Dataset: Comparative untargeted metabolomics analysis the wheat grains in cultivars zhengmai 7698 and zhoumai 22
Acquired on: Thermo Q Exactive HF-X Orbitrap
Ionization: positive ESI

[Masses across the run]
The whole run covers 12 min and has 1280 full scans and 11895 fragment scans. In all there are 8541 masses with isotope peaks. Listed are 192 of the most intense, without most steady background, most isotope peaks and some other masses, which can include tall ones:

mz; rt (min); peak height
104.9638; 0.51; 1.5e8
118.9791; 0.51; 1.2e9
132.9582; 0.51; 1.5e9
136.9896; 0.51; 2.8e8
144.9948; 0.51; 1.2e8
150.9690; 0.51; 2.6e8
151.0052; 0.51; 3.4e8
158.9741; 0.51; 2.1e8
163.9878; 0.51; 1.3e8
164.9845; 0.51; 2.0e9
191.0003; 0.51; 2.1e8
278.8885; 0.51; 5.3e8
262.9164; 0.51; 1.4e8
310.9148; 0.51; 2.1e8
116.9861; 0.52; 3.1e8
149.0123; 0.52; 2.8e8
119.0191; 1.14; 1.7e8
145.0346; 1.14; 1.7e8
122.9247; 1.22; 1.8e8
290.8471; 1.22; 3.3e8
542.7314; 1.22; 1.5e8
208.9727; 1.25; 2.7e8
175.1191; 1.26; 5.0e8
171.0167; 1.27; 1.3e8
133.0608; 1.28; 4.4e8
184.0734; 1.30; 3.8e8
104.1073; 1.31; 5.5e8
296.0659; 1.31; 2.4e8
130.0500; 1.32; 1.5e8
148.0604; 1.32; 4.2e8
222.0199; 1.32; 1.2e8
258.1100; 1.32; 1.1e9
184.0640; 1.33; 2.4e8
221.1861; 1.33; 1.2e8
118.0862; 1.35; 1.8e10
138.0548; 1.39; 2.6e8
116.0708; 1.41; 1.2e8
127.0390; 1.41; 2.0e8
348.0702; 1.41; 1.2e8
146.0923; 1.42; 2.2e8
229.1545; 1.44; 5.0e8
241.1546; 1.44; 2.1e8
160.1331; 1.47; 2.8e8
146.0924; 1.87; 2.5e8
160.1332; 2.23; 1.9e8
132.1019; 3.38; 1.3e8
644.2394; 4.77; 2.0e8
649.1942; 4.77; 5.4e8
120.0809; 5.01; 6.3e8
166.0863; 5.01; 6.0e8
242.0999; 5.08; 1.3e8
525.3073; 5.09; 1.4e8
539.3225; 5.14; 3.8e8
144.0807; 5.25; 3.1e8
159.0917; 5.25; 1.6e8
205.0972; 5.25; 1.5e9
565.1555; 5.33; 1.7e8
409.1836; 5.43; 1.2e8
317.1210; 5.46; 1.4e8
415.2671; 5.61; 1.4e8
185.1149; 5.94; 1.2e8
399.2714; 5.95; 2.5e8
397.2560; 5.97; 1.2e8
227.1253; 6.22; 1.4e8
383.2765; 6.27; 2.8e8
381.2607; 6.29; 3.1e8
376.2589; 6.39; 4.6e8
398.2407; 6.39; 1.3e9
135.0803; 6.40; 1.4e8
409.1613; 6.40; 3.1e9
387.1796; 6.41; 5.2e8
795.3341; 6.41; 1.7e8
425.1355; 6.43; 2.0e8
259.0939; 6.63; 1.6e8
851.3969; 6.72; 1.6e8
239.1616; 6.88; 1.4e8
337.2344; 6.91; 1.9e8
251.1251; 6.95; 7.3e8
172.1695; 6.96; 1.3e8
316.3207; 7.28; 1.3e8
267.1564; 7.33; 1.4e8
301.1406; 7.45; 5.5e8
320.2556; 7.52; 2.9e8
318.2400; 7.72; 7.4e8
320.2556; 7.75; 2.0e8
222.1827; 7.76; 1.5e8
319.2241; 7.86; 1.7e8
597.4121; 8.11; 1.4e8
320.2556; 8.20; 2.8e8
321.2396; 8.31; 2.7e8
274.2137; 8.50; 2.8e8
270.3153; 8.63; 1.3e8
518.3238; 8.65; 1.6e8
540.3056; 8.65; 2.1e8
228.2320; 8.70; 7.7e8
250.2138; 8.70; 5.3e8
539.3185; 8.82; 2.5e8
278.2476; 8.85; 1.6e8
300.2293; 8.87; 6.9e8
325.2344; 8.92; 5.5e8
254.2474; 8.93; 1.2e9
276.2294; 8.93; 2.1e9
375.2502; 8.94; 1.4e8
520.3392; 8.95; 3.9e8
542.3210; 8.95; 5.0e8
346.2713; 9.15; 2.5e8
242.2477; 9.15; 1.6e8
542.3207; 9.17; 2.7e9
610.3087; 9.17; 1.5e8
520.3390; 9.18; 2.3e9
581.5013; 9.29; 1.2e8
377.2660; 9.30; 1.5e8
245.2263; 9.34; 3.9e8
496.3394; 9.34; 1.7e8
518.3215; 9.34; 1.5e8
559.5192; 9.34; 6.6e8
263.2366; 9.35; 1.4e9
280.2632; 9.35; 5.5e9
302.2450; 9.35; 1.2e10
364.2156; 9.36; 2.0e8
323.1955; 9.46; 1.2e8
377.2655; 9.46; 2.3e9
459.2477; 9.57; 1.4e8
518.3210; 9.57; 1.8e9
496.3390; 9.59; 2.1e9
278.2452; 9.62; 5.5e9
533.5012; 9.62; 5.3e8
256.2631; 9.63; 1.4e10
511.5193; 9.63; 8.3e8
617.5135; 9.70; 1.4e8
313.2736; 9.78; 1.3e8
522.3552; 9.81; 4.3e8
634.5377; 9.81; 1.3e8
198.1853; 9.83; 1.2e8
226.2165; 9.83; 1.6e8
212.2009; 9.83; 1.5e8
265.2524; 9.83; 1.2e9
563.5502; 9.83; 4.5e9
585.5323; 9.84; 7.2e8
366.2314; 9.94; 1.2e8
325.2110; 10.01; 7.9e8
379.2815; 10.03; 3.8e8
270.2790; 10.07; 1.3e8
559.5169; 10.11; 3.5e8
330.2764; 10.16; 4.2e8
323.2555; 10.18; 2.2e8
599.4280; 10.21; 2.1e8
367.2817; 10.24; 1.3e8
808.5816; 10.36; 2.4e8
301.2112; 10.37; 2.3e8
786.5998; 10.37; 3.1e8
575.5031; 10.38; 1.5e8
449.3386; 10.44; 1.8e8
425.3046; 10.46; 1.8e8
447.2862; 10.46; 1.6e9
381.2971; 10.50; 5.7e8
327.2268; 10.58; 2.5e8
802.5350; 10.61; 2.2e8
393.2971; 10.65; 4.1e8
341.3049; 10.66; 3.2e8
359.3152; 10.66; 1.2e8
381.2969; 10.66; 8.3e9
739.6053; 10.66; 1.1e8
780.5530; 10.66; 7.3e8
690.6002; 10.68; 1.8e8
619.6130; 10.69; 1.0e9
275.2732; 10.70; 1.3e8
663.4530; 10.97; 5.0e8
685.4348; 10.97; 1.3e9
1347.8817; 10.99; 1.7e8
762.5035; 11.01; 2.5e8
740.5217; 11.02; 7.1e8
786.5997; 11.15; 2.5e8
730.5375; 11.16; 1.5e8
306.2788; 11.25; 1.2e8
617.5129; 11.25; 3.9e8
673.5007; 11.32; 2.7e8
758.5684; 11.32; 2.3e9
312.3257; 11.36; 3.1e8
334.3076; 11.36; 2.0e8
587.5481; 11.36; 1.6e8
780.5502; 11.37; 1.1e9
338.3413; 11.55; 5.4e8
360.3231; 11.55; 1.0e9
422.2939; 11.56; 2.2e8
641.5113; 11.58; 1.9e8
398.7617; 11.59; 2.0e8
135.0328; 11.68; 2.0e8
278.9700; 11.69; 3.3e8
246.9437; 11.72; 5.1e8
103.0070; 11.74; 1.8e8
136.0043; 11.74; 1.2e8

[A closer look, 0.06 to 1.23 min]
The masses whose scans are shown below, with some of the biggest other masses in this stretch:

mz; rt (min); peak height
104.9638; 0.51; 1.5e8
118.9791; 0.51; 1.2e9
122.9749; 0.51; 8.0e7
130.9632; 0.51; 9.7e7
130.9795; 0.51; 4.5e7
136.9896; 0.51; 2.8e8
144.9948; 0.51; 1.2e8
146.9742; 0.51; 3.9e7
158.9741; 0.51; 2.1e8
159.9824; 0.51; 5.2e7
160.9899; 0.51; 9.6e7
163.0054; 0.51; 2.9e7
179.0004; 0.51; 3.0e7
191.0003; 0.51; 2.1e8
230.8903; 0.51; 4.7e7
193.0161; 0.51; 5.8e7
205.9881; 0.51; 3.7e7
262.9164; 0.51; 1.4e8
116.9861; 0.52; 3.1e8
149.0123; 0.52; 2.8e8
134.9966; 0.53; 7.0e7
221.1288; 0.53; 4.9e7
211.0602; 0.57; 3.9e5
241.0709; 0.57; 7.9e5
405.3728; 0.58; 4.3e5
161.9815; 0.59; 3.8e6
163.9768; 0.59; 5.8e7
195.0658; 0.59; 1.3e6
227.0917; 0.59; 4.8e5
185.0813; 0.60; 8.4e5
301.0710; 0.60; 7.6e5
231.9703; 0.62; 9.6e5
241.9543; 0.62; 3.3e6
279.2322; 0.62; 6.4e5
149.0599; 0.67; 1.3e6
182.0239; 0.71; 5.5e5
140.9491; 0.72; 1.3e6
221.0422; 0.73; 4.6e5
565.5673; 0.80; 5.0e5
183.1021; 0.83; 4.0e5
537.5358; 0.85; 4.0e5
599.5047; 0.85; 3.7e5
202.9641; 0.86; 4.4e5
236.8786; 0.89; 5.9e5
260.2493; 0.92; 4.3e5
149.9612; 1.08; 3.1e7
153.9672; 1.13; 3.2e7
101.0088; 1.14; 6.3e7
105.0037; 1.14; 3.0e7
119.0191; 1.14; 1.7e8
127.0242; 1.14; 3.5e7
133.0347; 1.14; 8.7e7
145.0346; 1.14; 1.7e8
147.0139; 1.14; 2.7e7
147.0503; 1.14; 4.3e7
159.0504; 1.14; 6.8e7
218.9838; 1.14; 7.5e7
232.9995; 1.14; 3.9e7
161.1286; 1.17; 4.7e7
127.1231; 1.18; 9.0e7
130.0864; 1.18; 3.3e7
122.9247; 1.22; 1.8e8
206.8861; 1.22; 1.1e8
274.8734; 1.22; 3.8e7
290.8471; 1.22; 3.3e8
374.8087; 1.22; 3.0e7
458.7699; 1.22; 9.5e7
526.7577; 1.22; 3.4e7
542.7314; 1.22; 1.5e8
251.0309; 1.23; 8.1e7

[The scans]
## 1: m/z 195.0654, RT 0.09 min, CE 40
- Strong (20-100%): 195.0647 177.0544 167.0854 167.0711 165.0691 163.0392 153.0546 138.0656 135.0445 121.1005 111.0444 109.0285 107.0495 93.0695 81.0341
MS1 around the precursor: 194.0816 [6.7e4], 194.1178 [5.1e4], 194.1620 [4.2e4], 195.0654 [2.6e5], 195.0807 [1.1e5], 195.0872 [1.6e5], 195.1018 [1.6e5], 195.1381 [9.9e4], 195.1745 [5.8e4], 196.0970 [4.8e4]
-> Ion formula C10H11O4+; adduct and structure open. (p = 1.00).
Fragment ions:
  81.0341: C5H5O+
  93.0695: C7H9+
  107.0495: C7H7O+ (C3H4O3 lost)
  109.0285: C6H5O2+ (C4H6O2 lost)
  111.0444: C6H7O2+ (C4H4O2 lost)
  135.0445: C8H7O2+ (C2H4O2 lost)
  153.0546: C8H9O3+ (C2H2O lost)
  163.0392: C9H7O3+ (CH4O lost)
  167.0711: C9H11O3+ (CO lost)
  177.0544: C10H9O3+ (H2O lost)
  195.0647: C10H11O4+ precursor

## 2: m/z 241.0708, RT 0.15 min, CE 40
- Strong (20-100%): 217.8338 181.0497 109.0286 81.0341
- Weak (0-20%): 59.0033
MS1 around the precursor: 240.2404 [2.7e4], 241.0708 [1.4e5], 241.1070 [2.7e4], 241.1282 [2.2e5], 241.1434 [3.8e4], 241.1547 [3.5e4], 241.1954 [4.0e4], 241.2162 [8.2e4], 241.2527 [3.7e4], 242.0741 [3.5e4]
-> Ion formula C11H13O6+; adduct and structure open. A better scan would help confirm this. (p = 0.96) The spectrum may be mixed.
Fragment ions:
  81.0341: C5H5O+
  109.0286: C6H5O2+
  181.0497: C9H9O4+ (C2H4O2 lost)

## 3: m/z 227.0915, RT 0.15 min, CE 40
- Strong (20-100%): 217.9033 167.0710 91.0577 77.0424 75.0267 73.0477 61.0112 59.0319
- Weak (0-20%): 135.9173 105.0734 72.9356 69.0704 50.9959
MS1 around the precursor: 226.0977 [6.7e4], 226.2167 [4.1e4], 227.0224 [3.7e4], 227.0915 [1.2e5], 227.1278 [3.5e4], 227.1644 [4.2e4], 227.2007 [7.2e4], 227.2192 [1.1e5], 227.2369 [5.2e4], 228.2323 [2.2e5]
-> Ion formula probably C11H15O5+. Another ion of the same compound would help confirm this. Much of the strong signal is not assigned to this ion. The spectrum may be mixed.

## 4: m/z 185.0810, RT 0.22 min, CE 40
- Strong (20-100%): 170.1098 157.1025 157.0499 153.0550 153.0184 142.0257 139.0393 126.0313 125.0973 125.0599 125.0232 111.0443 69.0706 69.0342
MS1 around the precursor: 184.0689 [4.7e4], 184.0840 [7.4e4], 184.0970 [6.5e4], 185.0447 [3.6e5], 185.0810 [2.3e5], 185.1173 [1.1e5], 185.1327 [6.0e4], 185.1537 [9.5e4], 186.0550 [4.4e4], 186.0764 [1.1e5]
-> Likely formula C9H12O4 ([M+H]+, ion C9H13O4+). (p = 0.80) The spectrum may be mixed.
Fragment ions:
  69.0342: C4H5O+
  69.0706: C5H9+
  111.0443: C6H7O2+ (C3H6O2 lost)
  125.0232: C6H5O3+ (C3H8O lost)
  125.0599: C7H9O2+ (C2H4O2 lost)
  126.0313: C6H6O3+•
  139.0393: C7H7O3+ (C2H6O lost)
  142.0257: C6H6O4+•
  153.0550: C8H9O3+ (CH4O lost)
  157.0499: C7H9O4+ (C2H4 lost)

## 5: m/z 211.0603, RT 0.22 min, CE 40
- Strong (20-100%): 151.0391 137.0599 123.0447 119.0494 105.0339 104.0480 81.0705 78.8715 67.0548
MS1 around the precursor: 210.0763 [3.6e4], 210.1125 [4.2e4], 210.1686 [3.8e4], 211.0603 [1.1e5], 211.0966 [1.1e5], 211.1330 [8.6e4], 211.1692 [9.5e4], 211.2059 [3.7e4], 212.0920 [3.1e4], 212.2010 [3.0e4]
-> Likely formula C10H10O5 ([M+H]+, ion C10H11O5+). (p = 1.00).
Fragment ions:
  67.0548: C5H7+
  81.0705: C6H9+
  105.0339: C7H5O+
  119.0494: C8H7O+ (C2H4O4 lost)
  123.0447: C7H7O2+ (C3H4O3 lost)
  137.0599: C8H9O2+ (C2H2O3 lost)
  151.0391: C8H7O3+ (C2H4O2 lost)

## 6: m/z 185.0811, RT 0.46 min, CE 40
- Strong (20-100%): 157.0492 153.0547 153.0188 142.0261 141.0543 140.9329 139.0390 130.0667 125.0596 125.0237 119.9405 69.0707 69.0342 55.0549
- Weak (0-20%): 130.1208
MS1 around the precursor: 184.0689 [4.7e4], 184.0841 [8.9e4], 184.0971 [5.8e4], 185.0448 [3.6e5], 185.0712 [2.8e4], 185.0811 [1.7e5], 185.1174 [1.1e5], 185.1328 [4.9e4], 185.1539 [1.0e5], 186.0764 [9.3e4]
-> Likely formula C9H12O4 ([M+H]+, ion C9H13O4+). (p = 0.78) The spectrum may be mixed.
Fragment ions:
  55.0549: C4H7+
  69.0342: C4H5O+
  69.0707: C5H9+
  125.0237: C6H5O3+ (C3H8O lost)
  125.0596: C7H9O2+ (C2H4O2 lost)
  139.0390: C7H7O3+ (C2H6O lost)
  141.0543: C7H9O3+ (C2H4O lost)
  142.0261: C6H6O4+•
  153.0547: C8H9O3+ (CH4O lost)
  157.0492: C7H9O4+ (C2H4 lost)

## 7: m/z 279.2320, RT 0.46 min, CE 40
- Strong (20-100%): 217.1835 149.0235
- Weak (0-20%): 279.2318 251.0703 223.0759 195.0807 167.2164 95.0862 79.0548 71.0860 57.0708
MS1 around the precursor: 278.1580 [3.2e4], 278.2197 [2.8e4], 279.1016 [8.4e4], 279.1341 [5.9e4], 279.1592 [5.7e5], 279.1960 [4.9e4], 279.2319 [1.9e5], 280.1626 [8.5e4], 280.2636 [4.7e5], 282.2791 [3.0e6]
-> Ion formula C18H31O2+; adduct and structure open. A better scan would help confirm this. Much of the strong signal is not assigned to this ion. The spectrum may be mixed.

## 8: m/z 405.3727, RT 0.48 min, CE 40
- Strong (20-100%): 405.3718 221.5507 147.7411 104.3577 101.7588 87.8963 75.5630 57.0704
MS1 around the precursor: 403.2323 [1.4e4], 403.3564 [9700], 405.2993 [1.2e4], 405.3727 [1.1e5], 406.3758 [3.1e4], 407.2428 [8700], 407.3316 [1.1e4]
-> Ion formula probably C27H49O2+. A better scan would help confirm this. Much of the strong signal is not assigned to this ion.

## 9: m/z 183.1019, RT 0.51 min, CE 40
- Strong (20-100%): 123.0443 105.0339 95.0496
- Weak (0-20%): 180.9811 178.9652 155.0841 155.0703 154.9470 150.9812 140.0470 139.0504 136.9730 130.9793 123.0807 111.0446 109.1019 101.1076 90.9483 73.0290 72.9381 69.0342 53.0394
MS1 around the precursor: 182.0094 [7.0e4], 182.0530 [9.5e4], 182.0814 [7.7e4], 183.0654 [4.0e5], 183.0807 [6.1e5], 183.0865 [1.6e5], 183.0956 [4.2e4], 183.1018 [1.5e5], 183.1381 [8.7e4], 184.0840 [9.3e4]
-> Likely formula C10H14O3 ([M+H]+, ion C10H15O3+). (p = 0.72) The spectrum may be mixed.
Fragment ions:
  53.0394: C4H5+
  69.0342: C4H5O+
  95.0496: C6H7O+ (C4H8O2 lost)
  105.0339: C7H5O+
  109.1019: C8H13+ (C2H2O3 lost)
  123.0443: C7H7O2+ (C3H8O lost)
  123.0807: C8H11O+ (C2H4O2 lost)
  155.0703: C8H11O3+ (C2H4 lost)

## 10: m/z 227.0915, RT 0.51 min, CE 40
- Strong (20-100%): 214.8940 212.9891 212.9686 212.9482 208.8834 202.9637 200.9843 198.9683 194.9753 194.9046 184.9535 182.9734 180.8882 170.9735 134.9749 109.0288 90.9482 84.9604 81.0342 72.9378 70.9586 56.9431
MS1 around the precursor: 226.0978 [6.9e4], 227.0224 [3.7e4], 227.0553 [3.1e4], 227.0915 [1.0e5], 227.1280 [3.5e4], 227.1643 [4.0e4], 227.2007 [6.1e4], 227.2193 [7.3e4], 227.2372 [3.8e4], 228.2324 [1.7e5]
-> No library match. No confident formula. Mass differences fit C6H10O4 to 81.0342. Small ions: 109.0288 C6H5O2+, 81.0342 C5H5O+. The spectrum may be mixed.

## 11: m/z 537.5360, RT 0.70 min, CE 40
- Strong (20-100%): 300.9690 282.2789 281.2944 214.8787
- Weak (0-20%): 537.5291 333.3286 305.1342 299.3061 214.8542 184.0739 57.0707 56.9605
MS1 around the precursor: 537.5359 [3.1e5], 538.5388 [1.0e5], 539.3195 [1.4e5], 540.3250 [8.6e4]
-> Likely formula C34H68N2O2 ([M+H]+, ion C34H69N2O2+). (p = 0.79). Likely class: Fatty Acyls.
Structure candidates for C34H68N2O2 [M+H]+, most likely first:
  N-[2-(hexadecanoylamino)ethyl]hexadecanamide, CCCCCCCCCCCCCCCC(=O)NCCNC(=O)CCCCCCCCCCCCCCC, p=0.46
  2-hexyl-N-[2-(2-hexyldecanoylamino)ethyl]decanamide, CCCCCCCCC(CCCCCC)C(=O)NCCNC(=O)C(CCCCCC)CCCCCCCC, p=0.04
  not listed, p=0.50
Fragment ions:
  57.0707: C4H9+
  281.2944: C18H37N2+
  282.2789: C18H36NO+
  299.3061: C18H39N2O+

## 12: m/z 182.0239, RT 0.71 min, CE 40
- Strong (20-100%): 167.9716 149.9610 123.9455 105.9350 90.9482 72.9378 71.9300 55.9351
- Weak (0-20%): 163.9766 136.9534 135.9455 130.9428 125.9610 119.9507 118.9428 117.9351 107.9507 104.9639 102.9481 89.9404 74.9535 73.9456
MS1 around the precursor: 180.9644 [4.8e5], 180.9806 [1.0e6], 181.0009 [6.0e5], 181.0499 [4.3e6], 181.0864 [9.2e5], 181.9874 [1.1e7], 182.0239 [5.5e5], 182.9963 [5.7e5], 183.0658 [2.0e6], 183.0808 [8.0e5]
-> Likely inorganic or metal-containing ion. (p = 0.80) The spectrum may be mixed.

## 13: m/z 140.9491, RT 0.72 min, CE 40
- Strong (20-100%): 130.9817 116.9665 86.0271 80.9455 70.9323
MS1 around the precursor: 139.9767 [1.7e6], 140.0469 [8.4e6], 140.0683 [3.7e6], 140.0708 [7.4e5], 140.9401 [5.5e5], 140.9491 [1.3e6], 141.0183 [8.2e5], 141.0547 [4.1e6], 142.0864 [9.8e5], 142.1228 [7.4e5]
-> Likely inorganic or metal-containing ion. (p = 0.65) The spectrum may be mixed.

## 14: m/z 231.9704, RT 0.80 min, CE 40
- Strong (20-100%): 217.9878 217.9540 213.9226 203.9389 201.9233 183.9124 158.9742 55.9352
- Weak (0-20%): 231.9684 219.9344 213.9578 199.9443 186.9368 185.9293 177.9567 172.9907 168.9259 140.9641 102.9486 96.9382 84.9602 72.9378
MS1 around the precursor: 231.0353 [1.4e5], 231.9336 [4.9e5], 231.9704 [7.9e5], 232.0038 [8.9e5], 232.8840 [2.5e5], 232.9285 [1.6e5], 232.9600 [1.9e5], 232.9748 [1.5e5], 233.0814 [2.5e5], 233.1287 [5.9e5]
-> Likely inorganic or metal-containing ion. (p = 0.80) The spectrum may be mixed.

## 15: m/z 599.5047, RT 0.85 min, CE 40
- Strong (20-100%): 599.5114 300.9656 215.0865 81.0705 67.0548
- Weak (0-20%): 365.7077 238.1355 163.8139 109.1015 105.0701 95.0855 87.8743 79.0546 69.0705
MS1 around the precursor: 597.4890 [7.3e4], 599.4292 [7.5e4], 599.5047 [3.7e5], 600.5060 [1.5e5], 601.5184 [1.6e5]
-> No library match. No confident formula. Small ions: 109.1015 C8H13+, 105.0701 C8H9+, 95.0855 C7H11+, 81.0705 C6H9+, 79.0546 C6H7+, 69.0705 C5H9+, 67.0548 C5H7+.

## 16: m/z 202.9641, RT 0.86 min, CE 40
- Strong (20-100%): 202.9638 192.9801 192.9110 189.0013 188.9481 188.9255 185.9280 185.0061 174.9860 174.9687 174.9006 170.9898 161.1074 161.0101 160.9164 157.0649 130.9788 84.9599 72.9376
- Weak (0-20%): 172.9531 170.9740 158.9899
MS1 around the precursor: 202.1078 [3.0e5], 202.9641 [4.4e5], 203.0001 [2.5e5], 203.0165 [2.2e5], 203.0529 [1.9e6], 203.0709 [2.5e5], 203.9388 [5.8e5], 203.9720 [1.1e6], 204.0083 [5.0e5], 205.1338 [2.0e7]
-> Likely inorganic or metal-containing ion. (p = 0.80) The spectrum may be mixed.

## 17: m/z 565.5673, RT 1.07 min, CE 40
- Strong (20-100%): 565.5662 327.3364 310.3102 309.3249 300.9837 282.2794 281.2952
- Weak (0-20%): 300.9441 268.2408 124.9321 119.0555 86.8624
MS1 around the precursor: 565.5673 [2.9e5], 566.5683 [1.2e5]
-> Tentatively N-[2-(hexadecanoylamino)ethyl]octadecanamide, CCCCCCCCCCCCCCCCCC(=O)NCCNC(=O)CCCCCCCCCCCCCCC or a related isomer (C36H72N2O2, [M+H]+). (p = 0.52).
Structure candidates for C36H72N2O2 [M+H]+, most likely first:
  N-[2-(hexadecanoylamino)ethyl]octadecanamide, CCCCCCCCCCCCCCCCCC(=O)NCCNC(=O)CCCCCCCCCCCCCCC, p=0.41
  not listed, p=0.59
Fragment ions:
  281.2952: C18H37N2+
  282.2794: C18H36NO+
  310.3102: C20H40NO+
  327.3364: C20H43N2O+
  565.5662: C36H73N2O2+ precursor

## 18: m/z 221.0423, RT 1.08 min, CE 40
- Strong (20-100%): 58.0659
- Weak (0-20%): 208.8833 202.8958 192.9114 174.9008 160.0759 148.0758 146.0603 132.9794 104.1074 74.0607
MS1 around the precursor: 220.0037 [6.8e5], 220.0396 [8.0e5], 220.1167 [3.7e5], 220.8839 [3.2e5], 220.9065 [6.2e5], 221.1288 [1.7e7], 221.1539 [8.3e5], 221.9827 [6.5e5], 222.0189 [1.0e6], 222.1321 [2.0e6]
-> Ion formula C9H10NaO5+; adduct and structure open. Another ion of the same compound would help confirm this. The spectrum may be mixed.

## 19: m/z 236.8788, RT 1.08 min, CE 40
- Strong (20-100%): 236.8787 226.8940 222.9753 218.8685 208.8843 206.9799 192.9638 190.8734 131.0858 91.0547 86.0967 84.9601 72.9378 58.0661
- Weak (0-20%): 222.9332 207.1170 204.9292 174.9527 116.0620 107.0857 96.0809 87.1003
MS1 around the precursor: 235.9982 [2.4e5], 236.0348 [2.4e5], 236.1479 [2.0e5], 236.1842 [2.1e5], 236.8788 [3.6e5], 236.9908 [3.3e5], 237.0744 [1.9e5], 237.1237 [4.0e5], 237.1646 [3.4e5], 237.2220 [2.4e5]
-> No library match. No confident formula. Mass differences fit H2O to 218.8685, CO to 208.8843. The spectrum may be mixed.

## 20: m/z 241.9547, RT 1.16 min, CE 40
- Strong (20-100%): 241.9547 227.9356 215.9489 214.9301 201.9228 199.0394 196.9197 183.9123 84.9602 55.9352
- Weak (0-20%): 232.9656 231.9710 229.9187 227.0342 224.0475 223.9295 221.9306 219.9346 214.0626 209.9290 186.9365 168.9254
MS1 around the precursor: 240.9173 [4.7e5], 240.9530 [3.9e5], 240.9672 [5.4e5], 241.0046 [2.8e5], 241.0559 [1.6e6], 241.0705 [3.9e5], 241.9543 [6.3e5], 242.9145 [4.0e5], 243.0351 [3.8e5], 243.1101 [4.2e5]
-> Likely inorganic or metal-containing ion. (p = 0.80) The spectrum may be mixed.

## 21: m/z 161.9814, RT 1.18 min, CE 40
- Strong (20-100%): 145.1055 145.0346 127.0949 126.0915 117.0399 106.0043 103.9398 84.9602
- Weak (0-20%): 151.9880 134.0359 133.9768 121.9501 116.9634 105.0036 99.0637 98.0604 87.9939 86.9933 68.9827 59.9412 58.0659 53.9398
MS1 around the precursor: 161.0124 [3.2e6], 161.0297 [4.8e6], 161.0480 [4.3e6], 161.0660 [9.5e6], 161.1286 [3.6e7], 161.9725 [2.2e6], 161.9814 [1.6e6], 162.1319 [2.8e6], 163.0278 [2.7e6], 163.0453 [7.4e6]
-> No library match. No confident formula. The spectrum may be mixed.

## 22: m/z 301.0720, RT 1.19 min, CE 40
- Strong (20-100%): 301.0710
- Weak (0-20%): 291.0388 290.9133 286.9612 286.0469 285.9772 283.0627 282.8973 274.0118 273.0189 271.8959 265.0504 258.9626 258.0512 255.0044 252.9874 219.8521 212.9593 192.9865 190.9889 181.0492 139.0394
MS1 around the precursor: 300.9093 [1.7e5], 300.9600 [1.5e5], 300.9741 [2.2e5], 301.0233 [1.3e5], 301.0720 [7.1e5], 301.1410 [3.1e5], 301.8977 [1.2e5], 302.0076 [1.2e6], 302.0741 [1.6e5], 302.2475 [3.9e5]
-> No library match. No confident formula. Mass differences fit H2O to 283.0627, 2 H2O to 265.0504. Small ions: 139.0394 C7H7O3+. The spectrum may be mixed.

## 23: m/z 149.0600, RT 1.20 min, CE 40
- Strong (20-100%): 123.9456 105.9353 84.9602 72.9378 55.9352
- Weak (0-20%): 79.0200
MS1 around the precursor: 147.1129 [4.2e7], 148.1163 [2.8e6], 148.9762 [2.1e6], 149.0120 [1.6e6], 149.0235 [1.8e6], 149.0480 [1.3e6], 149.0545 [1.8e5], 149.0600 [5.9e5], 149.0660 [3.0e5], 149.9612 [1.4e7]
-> Likely inorganic or metal-containing ion. (p = 0.80) The spectrum may be mixed.

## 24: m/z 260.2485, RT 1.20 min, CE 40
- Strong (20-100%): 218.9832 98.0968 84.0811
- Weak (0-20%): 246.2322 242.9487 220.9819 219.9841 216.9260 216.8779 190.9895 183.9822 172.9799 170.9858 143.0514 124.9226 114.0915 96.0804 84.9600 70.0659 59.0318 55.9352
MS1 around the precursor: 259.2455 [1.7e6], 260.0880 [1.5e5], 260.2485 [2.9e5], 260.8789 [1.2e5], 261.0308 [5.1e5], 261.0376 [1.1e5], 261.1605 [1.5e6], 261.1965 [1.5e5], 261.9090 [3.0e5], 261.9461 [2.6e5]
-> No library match. No confident formula. The spectrum may be mixed.

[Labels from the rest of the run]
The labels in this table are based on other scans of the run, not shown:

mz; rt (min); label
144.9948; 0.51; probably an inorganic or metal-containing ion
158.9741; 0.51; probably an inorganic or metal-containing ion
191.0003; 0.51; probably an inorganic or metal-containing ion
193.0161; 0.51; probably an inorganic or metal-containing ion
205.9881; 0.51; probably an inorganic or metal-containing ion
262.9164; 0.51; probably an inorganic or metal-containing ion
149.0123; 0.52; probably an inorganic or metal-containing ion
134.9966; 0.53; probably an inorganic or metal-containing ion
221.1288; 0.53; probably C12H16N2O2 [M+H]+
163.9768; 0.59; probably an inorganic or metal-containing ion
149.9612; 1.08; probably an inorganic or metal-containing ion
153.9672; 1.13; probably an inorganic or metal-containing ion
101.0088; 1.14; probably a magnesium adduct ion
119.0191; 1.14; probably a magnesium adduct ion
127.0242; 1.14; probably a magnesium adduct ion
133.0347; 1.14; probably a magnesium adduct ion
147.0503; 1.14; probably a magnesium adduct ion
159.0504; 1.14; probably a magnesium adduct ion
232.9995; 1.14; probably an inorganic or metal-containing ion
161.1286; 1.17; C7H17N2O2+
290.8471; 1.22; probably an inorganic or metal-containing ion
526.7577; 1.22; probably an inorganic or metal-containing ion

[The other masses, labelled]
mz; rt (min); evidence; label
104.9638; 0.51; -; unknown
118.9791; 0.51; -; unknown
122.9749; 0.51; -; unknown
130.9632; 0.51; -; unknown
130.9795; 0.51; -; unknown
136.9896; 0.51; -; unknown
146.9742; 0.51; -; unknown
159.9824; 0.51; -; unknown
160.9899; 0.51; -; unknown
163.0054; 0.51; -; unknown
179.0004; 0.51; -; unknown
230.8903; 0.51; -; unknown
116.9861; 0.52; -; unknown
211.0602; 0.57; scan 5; probably C10H10O5 [M+H]+
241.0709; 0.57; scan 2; probably C11H13O6+ (the spectrum may be mixed)
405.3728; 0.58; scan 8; tentatively C27H49O2+ (the spectrum may be mixed)
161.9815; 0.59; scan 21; unknown
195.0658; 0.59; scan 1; C10H11O4+
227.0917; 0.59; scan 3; tentatively C11H15O5+ (the spectrum may be mixed)
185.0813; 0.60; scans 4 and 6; probably C9H12O4 [M+H]+ (the spectrum may be mixed)
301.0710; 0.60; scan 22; unknown
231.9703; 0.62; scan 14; probably an inorganic or metal-containing ion
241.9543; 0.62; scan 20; probably an inorganic or metal-containing ion
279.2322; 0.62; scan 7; probably C18H31O2+ (the spectrum may be mixed)
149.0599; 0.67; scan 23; probably an inorganic or metal-containing ion
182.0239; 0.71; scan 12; probably an inorganic or metal-containing ion
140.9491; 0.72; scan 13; probably an inorganic or metal-containing ion
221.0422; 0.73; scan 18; probably C9H10NaO5+ (the spectrum may be mixed)
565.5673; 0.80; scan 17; tentatively N-[2-(hexadecanoylamino)ethyl]octadecanamide or an isomer, C36H72N2O2 [M+H]+, usually a lab contaminant
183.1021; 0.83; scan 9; probably C10H14O3 [M+H]+ (the spectrum may be mixed)
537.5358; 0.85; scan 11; probably C34H68N2O2 [M+H]+
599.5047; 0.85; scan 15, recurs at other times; unknown (perhaps background, or a peak's tail)
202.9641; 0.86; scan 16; probably an inorganic or metal-containing ion
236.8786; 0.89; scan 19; unknown
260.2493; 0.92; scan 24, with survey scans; probably an isotope peak of 259.2455
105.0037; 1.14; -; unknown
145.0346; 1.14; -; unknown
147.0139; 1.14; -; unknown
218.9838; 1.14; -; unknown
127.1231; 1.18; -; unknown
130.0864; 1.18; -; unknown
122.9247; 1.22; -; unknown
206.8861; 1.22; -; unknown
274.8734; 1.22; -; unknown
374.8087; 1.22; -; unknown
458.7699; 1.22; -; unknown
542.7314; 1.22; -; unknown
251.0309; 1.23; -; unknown